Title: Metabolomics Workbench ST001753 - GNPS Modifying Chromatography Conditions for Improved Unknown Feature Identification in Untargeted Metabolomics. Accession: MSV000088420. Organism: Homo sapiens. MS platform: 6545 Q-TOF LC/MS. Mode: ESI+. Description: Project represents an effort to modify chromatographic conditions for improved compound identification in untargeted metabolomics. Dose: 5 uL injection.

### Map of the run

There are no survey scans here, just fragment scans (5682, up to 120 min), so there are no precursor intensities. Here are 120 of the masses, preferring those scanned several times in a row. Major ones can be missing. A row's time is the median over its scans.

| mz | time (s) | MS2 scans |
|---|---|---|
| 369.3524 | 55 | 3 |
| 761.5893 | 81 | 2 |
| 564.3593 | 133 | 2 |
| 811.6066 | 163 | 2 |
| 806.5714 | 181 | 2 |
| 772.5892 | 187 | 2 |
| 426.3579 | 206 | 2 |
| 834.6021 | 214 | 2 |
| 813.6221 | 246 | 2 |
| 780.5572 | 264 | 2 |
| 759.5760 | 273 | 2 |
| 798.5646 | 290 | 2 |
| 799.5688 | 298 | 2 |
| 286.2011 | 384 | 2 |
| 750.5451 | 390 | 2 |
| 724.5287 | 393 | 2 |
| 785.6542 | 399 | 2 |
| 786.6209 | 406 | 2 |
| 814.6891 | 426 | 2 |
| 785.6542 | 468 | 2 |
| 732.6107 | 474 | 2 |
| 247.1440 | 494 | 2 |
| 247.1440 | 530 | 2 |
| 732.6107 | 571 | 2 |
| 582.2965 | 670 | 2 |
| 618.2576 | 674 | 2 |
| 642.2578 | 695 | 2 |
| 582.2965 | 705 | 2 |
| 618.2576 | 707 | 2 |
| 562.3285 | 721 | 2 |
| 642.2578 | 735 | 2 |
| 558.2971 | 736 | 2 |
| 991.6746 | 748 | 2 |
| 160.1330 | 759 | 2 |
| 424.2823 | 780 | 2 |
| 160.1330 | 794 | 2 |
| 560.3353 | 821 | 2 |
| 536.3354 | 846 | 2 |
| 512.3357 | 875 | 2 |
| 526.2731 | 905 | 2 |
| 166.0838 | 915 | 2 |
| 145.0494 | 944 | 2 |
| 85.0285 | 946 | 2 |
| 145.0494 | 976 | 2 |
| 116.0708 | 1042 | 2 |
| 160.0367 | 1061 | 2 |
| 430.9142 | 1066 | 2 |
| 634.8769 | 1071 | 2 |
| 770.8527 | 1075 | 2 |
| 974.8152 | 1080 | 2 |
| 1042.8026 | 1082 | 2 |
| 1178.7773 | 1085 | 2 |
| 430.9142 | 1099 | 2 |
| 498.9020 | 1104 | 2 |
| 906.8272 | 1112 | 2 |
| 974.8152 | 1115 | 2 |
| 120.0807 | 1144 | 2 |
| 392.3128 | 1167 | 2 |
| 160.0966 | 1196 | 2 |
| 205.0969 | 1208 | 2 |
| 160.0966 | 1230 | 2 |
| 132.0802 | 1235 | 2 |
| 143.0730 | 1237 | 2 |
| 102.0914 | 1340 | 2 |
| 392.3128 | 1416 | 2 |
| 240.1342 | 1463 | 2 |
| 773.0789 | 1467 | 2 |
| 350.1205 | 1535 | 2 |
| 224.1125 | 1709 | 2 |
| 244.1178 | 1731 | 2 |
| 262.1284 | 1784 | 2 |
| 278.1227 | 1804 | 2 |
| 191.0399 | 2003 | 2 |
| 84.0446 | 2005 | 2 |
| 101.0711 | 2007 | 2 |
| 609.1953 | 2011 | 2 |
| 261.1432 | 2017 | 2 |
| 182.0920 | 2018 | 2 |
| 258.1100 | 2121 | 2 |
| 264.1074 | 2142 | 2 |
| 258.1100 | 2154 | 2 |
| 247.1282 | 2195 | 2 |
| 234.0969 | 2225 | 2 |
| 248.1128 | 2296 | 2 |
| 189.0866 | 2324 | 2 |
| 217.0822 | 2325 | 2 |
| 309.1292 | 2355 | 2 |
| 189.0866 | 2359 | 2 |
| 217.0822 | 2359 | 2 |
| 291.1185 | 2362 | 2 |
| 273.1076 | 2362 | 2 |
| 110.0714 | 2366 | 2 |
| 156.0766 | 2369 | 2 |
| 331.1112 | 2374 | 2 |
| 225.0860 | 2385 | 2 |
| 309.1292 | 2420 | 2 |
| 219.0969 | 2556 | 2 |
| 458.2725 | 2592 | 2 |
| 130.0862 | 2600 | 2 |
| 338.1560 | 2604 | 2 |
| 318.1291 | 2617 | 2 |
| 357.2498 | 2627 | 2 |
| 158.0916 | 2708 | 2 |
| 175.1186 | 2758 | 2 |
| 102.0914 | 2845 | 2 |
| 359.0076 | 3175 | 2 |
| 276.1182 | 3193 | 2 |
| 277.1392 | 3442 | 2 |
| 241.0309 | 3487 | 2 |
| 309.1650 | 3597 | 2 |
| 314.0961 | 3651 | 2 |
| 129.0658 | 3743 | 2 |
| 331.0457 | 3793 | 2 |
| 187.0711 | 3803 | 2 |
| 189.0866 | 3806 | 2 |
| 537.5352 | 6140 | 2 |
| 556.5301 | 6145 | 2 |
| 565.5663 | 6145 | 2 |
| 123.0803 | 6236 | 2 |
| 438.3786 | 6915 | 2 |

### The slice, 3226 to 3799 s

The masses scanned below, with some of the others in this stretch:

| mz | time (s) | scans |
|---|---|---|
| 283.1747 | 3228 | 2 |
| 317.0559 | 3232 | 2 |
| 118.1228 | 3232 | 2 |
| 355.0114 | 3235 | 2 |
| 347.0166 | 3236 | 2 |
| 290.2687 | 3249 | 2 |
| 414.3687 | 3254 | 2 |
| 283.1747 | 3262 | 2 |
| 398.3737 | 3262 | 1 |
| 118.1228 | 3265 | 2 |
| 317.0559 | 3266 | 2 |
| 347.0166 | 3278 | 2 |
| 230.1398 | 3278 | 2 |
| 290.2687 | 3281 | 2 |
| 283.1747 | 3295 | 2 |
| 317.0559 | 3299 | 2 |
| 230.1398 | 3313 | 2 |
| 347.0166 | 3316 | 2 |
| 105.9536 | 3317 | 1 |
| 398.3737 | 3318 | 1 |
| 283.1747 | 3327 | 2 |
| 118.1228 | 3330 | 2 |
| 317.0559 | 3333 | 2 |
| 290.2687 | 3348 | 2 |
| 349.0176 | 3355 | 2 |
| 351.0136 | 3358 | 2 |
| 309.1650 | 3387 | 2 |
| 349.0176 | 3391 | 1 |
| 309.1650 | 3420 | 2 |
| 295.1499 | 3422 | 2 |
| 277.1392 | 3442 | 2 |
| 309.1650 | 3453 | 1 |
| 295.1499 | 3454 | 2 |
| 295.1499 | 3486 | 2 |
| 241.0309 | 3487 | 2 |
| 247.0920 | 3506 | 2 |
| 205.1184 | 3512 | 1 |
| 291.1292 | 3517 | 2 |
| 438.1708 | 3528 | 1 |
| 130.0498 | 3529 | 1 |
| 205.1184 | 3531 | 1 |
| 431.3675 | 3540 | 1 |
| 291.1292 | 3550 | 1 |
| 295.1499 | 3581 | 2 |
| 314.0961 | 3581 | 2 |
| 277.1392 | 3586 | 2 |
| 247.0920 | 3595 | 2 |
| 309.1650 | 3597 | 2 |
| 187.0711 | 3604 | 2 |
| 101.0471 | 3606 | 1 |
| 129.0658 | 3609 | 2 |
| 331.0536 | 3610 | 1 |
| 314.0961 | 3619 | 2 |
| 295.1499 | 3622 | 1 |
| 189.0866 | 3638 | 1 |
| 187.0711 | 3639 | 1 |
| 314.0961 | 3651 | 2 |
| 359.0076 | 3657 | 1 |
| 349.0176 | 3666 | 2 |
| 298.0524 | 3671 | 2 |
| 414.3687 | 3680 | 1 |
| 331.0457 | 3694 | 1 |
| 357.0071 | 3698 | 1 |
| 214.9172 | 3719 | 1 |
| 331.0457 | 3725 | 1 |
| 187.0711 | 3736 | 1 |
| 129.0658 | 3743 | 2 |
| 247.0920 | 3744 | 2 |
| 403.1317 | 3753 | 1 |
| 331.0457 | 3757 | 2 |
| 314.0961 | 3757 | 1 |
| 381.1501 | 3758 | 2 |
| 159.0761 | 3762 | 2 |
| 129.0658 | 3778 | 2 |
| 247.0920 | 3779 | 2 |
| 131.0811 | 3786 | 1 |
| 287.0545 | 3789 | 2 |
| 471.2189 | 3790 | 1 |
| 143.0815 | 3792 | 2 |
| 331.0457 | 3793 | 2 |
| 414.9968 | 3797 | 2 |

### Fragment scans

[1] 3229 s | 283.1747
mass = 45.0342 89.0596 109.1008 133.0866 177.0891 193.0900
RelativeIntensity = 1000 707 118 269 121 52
[M+H]+ of C12H26O7; best candidate, uncertain: Hexaethylene glycol, OCCOCCOCCOCCOCCOCCO. Estimated probability 0.69. Class: Organooxygen compounds.
Possible structures for C12H26O7 [M+H]+ (probability):
Hexaethylene glycol, OCCOCCOCCOCCOCCOCCO, p=69%
other, p=31%
Assigned peaks:
133.0866 C6H13O3+
109.1008 C8H13+
89.0596 C4H9O2+
45.0342 C2H5O+

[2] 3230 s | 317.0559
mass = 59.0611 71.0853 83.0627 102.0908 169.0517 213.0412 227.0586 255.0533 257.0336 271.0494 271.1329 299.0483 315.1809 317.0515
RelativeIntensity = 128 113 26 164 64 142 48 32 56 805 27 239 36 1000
Losses from the precursor: CH2O2 to 271.0494. Fragments with one fitting formula: 71.0853 C5H11+, 59.0611 C2H7N2+. Ranked ion formulas (unconfirmed): C10H13N4O6S+ 0.35; C12H15Cl2N4O2+ 0.11. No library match.

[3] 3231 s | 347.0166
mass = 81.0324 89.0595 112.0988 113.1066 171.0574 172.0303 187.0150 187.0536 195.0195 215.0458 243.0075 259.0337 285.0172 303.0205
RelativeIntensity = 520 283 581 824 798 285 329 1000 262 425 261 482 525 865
Fragments with one fitting formula: 113.1066 C6H13N2+, 89.0595 C4H9O2+. No formula scored well. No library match.

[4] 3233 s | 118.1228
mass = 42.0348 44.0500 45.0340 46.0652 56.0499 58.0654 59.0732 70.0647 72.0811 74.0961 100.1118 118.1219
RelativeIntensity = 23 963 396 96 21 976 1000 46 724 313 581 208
Likely N,N-Diethylethanolamine, CCN(CC)CCO (C6H15NO, [M+H]+). Estimated probability 0.80.
Possible structures for C6H15NO [M+H]+ (probability):
N,N-Diethylethanolamine, CCN(CC)CCO, p=80%
other, p=20%
Assigned peaks:
118.1219 precursor
100.1118 C6H14N+ (loss of H2O)
74.0961 C4H12N+ (loss of C2H4O)
72.0811 C4H10N+ (loss of C2H6O)
70.0647 C4H8N+
58.0654 C3H8N+ (loss of C3H8O)
46.0652 C2H8N+ (loss of C4H8O)
45.0340 C2H5O+ (loss of C4H11N)
44.0500 C2H6N+ (loss of C4H10O)

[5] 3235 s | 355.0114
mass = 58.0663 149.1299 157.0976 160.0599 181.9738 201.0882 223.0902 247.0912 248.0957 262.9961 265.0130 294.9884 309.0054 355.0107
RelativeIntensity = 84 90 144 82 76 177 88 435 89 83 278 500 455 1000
Losses from the precursor: CH2O2 to 309.0054, C2H4O2 to 294.9884. Ranked ion formulas (unconfirmed): C14H16BrN2O2S+ 0.40. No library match.

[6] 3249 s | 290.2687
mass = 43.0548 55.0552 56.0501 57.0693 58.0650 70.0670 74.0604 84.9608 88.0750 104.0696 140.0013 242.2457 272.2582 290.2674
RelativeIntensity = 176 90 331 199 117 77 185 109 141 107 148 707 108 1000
Ion formula probably C16H36NO3+. Estimated probability 0.68.
Possible structures for C16H35NO3 [M+H]+ (probability):
N,N-bis(2-hydroxyethyl)dodecan-1-amine oxide, CCCCCCCCCCCC[N+]([O-])(CCO)CCO, p=55%
other, p=45%
Assigned peaks:
290.2674 precursor
272.2582 C16H34NO2+ (loss of H2O)
104.0696 C4H10NO2+
88.0750 C4H10NO+
74.0604 C3H8NO+
58.0650 C3H8N+
57.0693 C4H9+
56.0501 C3H6N+
55.0552 C4H7+
43.0548 C3H7+

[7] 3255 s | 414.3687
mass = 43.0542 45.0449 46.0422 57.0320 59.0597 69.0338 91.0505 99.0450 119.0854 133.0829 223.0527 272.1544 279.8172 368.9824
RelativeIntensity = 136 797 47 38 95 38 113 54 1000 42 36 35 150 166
Fragments with one fitting formula: 119.0854 C9H11+, 59.0597 C2H7N2+, 43.0542 C3H7+. Ranked ion formulas (unconfirmed): C23H48N3O3+ 0.32. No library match.

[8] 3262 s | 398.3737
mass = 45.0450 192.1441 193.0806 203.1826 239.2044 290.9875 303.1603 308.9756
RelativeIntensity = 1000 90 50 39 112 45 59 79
Ranked ion formulas (unconfirmed): C23H48N3O2+ 0.11. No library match.

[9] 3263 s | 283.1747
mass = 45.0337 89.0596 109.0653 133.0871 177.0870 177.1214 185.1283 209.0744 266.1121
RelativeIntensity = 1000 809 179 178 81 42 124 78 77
[M+H]+ of C12H26O7; best candidate, uncertain: Hexaethylene glycol, OCCOCCOCCOCCOCCOCCO. Estimated probability 0.68. Class: Organooxygen compounds.
Possible structures for C12H26O7 [M+H]+ (probability):
Hexaethylene glycol, OCCOCCOCCOCCOCCOCCO, p=68%
other, p=32%
Assigned peaks:
109.0653 C7H9O+
89.0596 C4H9O2+
45.0337 C2H5O+

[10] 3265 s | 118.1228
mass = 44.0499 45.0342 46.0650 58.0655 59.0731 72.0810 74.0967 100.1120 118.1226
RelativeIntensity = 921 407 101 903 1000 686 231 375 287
Likely N,N-Diethylethanolamine, CCN(CC)CCO (C6H15NO, [M+H]+). Estimated probability 0.80. Class: Organonitrogen compounds.
Possible structures for C6H15NO [M+H]+ (probability):
N,N-Diethylethanolamine, CCN(CC)CCO, p=80%
other, p=20%
Assigned peaks:
118.1226 precursor
100.1120 C6H14N+ (loss of H2O)
74.0967 C4H12N+ (loss of C2H4O)
72.0810 C4H10N+ (loss of C2H6O)
58.0655 C3H8N+ (loss of C3H8O)
46.0650 C2H8N+ (loss of C4H8O)
45.0342 C2H5O+ (loss of C4H11N)
44.0499 C2H6N+ (loss of C4H10O)

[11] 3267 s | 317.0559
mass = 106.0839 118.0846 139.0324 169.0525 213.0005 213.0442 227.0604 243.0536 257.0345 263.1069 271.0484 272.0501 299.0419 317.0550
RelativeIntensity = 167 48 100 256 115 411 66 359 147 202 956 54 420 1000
Losses from the precursor: CH2O2 to 271.0484, C2H4O2 to 257.0345, C2H2O3 to 243.0536. No formula scored well. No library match.

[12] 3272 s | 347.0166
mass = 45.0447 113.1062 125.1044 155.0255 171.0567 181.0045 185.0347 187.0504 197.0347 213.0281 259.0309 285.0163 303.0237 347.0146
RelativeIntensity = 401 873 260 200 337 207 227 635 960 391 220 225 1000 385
Fragments with one fitting formula: 113.1062 C6H13N2+. No formula scored well. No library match.

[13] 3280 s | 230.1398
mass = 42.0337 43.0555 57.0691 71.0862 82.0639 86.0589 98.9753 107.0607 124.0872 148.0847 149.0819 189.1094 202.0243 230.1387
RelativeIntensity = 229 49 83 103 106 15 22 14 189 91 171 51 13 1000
Ion formula probably C12H16N5+. Estimated probability 0.67.
Assigned peaks:
230.1387 precursor
149.0819 C7H9N4+ (loss of C5H7N)
124.0872 C6H10N3+
107.0607 C6H7N2+
71.0862 C5H11+
57.0691 C4H9+
42.0337 C2H4N+

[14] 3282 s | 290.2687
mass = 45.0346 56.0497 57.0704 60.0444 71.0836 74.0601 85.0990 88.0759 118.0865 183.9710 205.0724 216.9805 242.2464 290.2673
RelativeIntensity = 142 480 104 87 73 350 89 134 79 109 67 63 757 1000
[M+H]+ of C16H35NO3; a weak lead is N,N-bis(2-hydroxyethyl)dodecan-1-amine oxide, CCCCCCCCCCCC[N+]([O-])(CCO)CCO or something close to it. Estimated probability 0.51.
Possible structures for C16H35NO3 [M+H]+ (probability):
N,N-bis(2-hydroxyethyl)dodecan-1-amine oxide, CCCCCCCCCCCC[N+]([O-])(CCO)CCO, p=29%
other, p=71%
Assigned peaks:
290.2673 precursor
242.2464 C15H32NO+ (loss of CH4O2)
118.0865 C5H12NO2+
88.0759 C4H10NO+
74.0601 C3H8NO+
60.0444 C2H6NO+
57.0704 C4H9+
56.0497 C3H6N+

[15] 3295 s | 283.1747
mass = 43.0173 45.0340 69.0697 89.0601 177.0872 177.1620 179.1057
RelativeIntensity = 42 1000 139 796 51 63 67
[M+H]+ of C12H26O7; best candidate, uncertain: Hexaethylene glycol, OCCOCCOCCOCCOCCOCCO. Estimated probability 0.68.
Possible structures for C12H26O7 [M+H]+ (probability):
Hexaethylene glycol, OCCOCCOCCOCCOCCOCCO, p=68%
other, p=32%
Assigned peaks:
179.1057 C11H15O2+
89.0601 C4H9O2+
69.0697 C5H9+
45.0340 C2H5O+
43.0173 C2H3O+

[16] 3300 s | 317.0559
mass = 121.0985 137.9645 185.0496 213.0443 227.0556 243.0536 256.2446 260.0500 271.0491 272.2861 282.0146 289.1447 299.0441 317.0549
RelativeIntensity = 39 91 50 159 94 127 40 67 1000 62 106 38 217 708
Losses from the precursor: H2O to 299.0441, CH2O2 to 271.0491, C2H2O3 to 243.0536. Ranked ion formulas (unconfirmed): C10H13N4O6S+ 0.23. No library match.

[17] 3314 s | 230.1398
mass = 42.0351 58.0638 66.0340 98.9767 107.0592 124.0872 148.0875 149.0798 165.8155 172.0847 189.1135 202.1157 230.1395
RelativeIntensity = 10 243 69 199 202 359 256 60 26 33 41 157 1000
Composition C12H16N5+; not identified further. Estimated probability 0.92. Class: Diazines. A better scan would help confirm this.
Assigned peaks:
230.1395 precursor
189.1135 C10H13N4+ (loss of C2H3N)
148.0875 C8H10N3+ (loss of C4H6N2)
124.0872 C6H10N3+
107.0592 C6H7N2+
66.0340 C4H4N+

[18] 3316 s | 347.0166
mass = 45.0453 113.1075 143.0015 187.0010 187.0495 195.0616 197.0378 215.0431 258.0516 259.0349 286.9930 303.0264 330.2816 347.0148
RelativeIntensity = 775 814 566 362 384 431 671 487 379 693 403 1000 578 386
Losses from the precursor: CO2 to 303.0264. Fragments with one fitting formula: 113.1075 C6H13N2+. No formula scored well. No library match.

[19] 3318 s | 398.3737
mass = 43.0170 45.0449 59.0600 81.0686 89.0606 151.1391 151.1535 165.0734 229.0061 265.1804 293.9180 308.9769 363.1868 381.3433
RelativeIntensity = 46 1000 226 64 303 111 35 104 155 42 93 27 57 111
Ranked ion formulas (unconfirmed): C23H48N3O2+ 0.81. Top candidate: [M+H]+ of C23H47N3O2. If C23H48N3O2+: fragments: 59.0600 C2H7N2+, 43.0170 C2H3O+. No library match.

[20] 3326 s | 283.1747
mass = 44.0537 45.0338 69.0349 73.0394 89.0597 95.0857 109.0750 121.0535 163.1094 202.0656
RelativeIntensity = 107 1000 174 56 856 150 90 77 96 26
[M+H]+ of C12H26O7; best candidate, uncertain: Hexaethylene glycol, OCCOCCOCCOCCOCCOCCO. Estimated probability 0.66.
Possible structures for C12H26O7 [M+H]+ (probability):
Hexaethylene glycol, OCCOCCOCCOCCOCCOCCO, p=66%
other, p=34%
Assigned peaks:
95.0857 C7H11+
89.0597 C4H9O2+
45.0338 C2H5O+

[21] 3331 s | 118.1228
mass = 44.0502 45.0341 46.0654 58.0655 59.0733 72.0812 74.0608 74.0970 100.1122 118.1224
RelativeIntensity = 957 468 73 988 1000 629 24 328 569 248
Likely N,N-Diethylethanolamine, CCN(CC)CCO (C6H15NO, [M+H]+). Estimated probability 0.80. Class: Organonitrogen compounds.
Possible structures for C6H15NO [M+H]+ (probability):
N,N-Diethylethanolamine, CCN(CC)CCO, p=80%
other, p=20%
Assigned peaks:
118.1224 precursor
100.1122 C6H14N+ (loss of H2O)
74.0970 C4H12N+ (loss of C2H4O)
72.0812 C4H10N+ (loss of C2H6O)
58.0655 C3H8N+ (loss of C3H8O)
46.0654 C2H8N+ (loss of C4H8O)
45.0341 C2H5O+ (loss of C4H11N)
44.0502 C2H6N+ (loss of C4H10O)

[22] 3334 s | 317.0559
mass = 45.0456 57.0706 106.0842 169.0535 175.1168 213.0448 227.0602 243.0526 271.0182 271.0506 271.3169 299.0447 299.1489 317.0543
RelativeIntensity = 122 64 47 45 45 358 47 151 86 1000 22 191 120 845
Losses from the precursor: H2O to 299.0447, CH2O2 to 271.0506. Fragments with one fitting formula: 57.0706 C4H9+. Ranked ion formulas (unconfirmed): C10H13N4O6S+ 0.30; C12H15Cl2N4O2+ 0.12; C13H14N2NaO4S+ 0.09. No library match.

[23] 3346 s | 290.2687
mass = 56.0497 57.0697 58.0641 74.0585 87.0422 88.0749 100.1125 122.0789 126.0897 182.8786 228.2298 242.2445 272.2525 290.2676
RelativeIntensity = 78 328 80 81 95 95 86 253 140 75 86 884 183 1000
Composition C16H36NO3+; not identified further. A better scan would help confirm this. Much of the strong signal is not assigned to this ion.

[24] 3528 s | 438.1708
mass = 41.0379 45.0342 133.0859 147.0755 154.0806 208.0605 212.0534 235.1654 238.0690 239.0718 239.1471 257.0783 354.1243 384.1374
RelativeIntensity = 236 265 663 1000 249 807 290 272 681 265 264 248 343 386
Losses from the precursor: 3 H2O to 384.1374. Fragments with one fitting formula: 147.0755 C5H11N2O3+, 45.0342 C2H5O+, 41.0379 C3H5+. No formula scored well. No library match.

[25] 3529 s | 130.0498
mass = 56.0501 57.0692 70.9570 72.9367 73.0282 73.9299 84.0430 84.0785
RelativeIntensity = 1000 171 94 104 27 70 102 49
Ion formula probably C5H8NO3+. May be an in-source fragment. Estimated probability 0.79.
Assigned peaks:
56.0501 C3H6N+ (loss of C2H2O3)

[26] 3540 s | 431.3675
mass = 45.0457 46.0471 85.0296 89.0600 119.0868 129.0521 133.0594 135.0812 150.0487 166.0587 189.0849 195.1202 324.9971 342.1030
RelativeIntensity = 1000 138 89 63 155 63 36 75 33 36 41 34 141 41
Fragments with one fitting formula: 135.0812 C9H11O+, 89.0600 C4H9O2+. No formula scored well. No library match.

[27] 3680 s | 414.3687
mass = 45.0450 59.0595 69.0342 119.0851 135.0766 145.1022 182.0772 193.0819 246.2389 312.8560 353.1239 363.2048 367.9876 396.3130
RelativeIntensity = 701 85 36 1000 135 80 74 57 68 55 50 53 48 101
Fragments with one fitting formula: 119.0851 C9H11+, 59.0595 C2H7N2+. Ranked ion formulas (unconfirmed): C23H48N3O3+ 0.12. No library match.

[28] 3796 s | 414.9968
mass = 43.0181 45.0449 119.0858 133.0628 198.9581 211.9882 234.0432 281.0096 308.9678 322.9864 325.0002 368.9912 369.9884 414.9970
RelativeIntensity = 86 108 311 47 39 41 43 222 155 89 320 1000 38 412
Losses from the precursor: CH2O2 to 368.9912. Fragments with one fitting formula: 119.0858 C9H11+, 43.0181 C2H3O+. No formula scored well. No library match.

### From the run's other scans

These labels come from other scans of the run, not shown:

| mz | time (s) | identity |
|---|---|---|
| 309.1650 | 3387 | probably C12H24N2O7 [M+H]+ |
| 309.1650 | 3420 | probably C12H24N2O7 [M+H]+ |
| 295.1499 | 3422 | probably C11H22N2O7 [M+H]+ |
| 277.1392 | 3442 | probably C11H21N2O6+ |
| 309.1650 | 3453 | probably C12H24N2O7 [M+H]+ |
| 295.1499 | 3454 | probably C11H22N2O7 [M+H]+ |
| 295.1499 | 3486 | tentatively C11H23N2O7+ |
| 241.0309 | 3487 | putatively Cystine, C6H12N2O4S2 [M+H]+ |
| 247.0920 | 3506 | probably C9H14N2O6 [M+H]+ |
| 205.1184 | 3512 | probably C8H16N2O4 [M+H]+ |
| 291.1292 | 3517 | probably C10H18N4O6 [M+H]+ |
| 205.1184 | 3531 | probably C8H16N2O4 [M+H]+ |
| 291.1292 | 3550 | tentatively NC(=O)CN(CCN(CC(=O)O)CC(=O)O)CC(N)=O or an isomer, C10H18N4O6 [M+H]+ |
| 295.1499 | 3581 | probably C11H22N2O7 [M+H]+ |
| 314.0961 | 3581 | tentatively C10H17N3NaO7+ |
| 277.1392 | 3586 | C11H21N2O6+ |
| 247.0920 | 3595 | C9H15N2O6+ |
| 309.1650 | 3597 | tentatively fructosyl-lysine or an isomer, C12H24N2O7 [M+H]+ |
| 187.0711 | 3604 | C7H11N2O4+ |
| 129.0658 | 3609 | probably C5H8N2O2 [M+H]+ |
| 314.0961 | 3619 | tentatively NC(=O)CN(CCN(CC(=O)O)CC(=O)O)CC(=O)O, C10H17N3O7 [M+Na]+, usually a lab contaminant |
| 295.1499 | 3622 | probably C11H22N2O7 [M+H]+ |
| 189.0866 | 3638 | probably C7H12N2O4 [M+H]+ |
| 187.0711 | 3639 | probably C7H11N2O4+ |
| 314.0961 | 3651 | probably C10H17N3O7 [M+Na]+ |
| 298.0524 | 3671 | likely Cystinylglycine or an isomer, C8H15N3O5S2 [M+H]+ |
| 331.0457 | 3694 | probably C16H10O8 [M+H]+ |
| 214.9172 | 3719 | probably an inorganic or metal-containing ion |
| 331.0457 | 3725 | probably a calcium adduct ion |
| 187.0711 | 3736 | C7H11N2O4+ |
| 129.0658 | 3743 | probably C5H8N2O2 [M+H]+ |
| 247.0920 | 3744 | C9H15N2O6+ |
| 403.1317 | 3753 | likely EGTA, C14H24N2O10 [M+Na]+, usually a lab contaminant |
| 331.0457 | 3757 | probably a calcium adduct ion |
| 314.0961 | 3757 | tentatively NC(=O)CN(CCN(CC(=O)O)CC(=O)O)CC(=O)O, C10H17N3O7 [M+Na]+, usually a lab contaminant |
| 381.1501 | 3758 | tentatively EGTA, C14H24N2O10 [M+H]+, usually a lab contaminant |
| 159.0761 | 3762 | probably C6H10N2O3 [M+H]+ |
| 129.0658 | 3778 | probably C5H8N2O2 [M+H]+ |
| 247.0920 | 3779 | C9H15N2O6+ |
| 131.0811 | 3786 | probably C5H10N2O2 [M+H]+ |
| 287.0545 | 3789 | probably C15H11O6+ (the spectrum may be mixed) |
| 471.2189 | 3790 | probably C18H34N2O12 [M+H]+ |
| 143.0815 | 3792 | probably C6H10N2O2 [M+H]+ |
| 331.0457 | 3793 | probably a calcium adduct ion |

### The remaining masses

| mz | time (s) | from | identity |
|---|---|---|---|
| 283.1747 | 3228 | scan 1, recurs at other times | tentatively Hexaethylene glycol, C12H26O7 [M+H]+, usually a lab contaminant (perhaps background, or a peak's tail) |
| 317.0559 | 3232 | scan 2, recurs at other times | unassigned (perhaps background, or a peak's tail) |
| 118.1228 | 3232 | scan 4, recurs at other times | likely N,N-Diethylethanolamine, C6H15NO [M+H]+, usually a lab contaminant (perhaps background, or a peak's tail) |
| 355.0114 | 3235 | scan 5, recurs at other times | unassigned (perhaps background, or a peak's tail) |
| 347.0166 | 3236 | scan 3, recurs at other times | unassigned (perhaps background, or a peak's tail) |
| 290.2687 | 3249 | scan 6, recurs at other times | tentatively C16H36NO3+ (perhaps background, or a peak's tail) |
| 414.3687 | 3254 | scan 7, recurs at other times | unassigned (perhaps background, or a peak's tail) |
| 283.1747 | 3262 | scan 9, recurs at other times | tentatively Hexaethylene glycol, C12H26O7 [M+H]+, usually a lab contaminant (perhaps background, or a peak's tail) |
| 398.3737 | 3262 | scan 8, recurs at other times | unassigned (perhaps background, or a peak's tail) |
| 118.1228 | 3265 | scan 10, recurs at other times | likely N,N-Diethylethanolamine, C6H15NO [M+H]+, usually a lab contaminant (perhaps background, or a peak's tail) |
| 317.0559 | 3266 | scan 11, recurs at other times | unassigned (perhaps background, or a peak's tail) |
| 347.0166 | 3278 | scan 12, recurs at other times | unassigned (perhaps background, or a peak's tail) |
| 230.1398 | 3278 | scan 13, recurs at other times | tentatively C12H16N5+ (perhaps background, or a peak's tail) |
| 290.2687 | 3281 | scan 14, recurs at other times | tentatively N,N-bis(2-hydroxyethyl)dodecan-1-amine oxide or an isomer, C16H35NO3 [M+H]+, usually a lab contaminant (perhaps background, or a peak's tail) |
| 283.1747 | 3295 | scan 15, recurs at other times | tentatively Hexaethylene glycol, C12H26O7 [M+H]+, usually a lab contaminant (perhaps background, or a peak's tail) |
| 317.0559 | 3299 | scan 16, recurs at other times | unassigned (perhaps background, or a peak's tail) |
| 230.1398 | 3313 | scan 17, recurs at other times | probably C12H16N5+ (perhaps background, or a peak's tail) |
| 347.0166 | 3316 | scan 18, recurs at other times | unassigned (perhaps background, or a peak's tail) |
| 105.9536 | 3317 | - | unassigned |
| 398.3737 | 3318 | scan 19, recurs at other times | unassigned (perhaps background, or a peak's tail) |
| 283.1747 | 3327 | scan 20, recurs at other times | tentatively Hexaethylene glycol, C12H26O7 [M+H]+, usually a lab contaminant (perhaps background, or a peak's tail) |
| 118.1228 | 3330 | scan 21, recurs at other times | likely N,N-Diethylethanolamine, C6H15NO [M+H]+, usually a lab contaminant (perhaps background, or a peak's tail) |
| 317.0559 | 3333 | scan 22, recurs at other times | unassigned (perhaps background, or a peak's tail) |
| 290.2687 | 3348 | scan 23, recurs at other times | probably C16H36NO3+ (the spectrum may be mixed) (perhaps background, or a peak's tail) |
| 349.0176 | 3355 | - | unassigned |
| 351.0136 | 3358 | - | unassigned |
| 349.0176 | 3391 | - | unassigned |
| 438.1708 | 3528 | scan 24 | unassigned |
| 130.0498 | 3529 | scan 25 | tentatively C5H8NO3+ |
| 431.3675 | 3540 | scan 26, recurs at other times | unassigned (perhaps background, or a peak's tail) |
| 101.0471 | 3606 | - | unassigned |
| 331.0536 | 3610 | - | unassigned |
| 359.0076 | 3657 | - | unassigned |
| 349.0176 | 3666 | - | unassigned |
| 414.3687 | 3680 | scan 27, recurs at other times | unassigned (perhaps background, or a peak's tail) |
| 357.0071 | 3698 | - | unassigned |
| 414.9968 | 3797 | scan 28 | unassigned |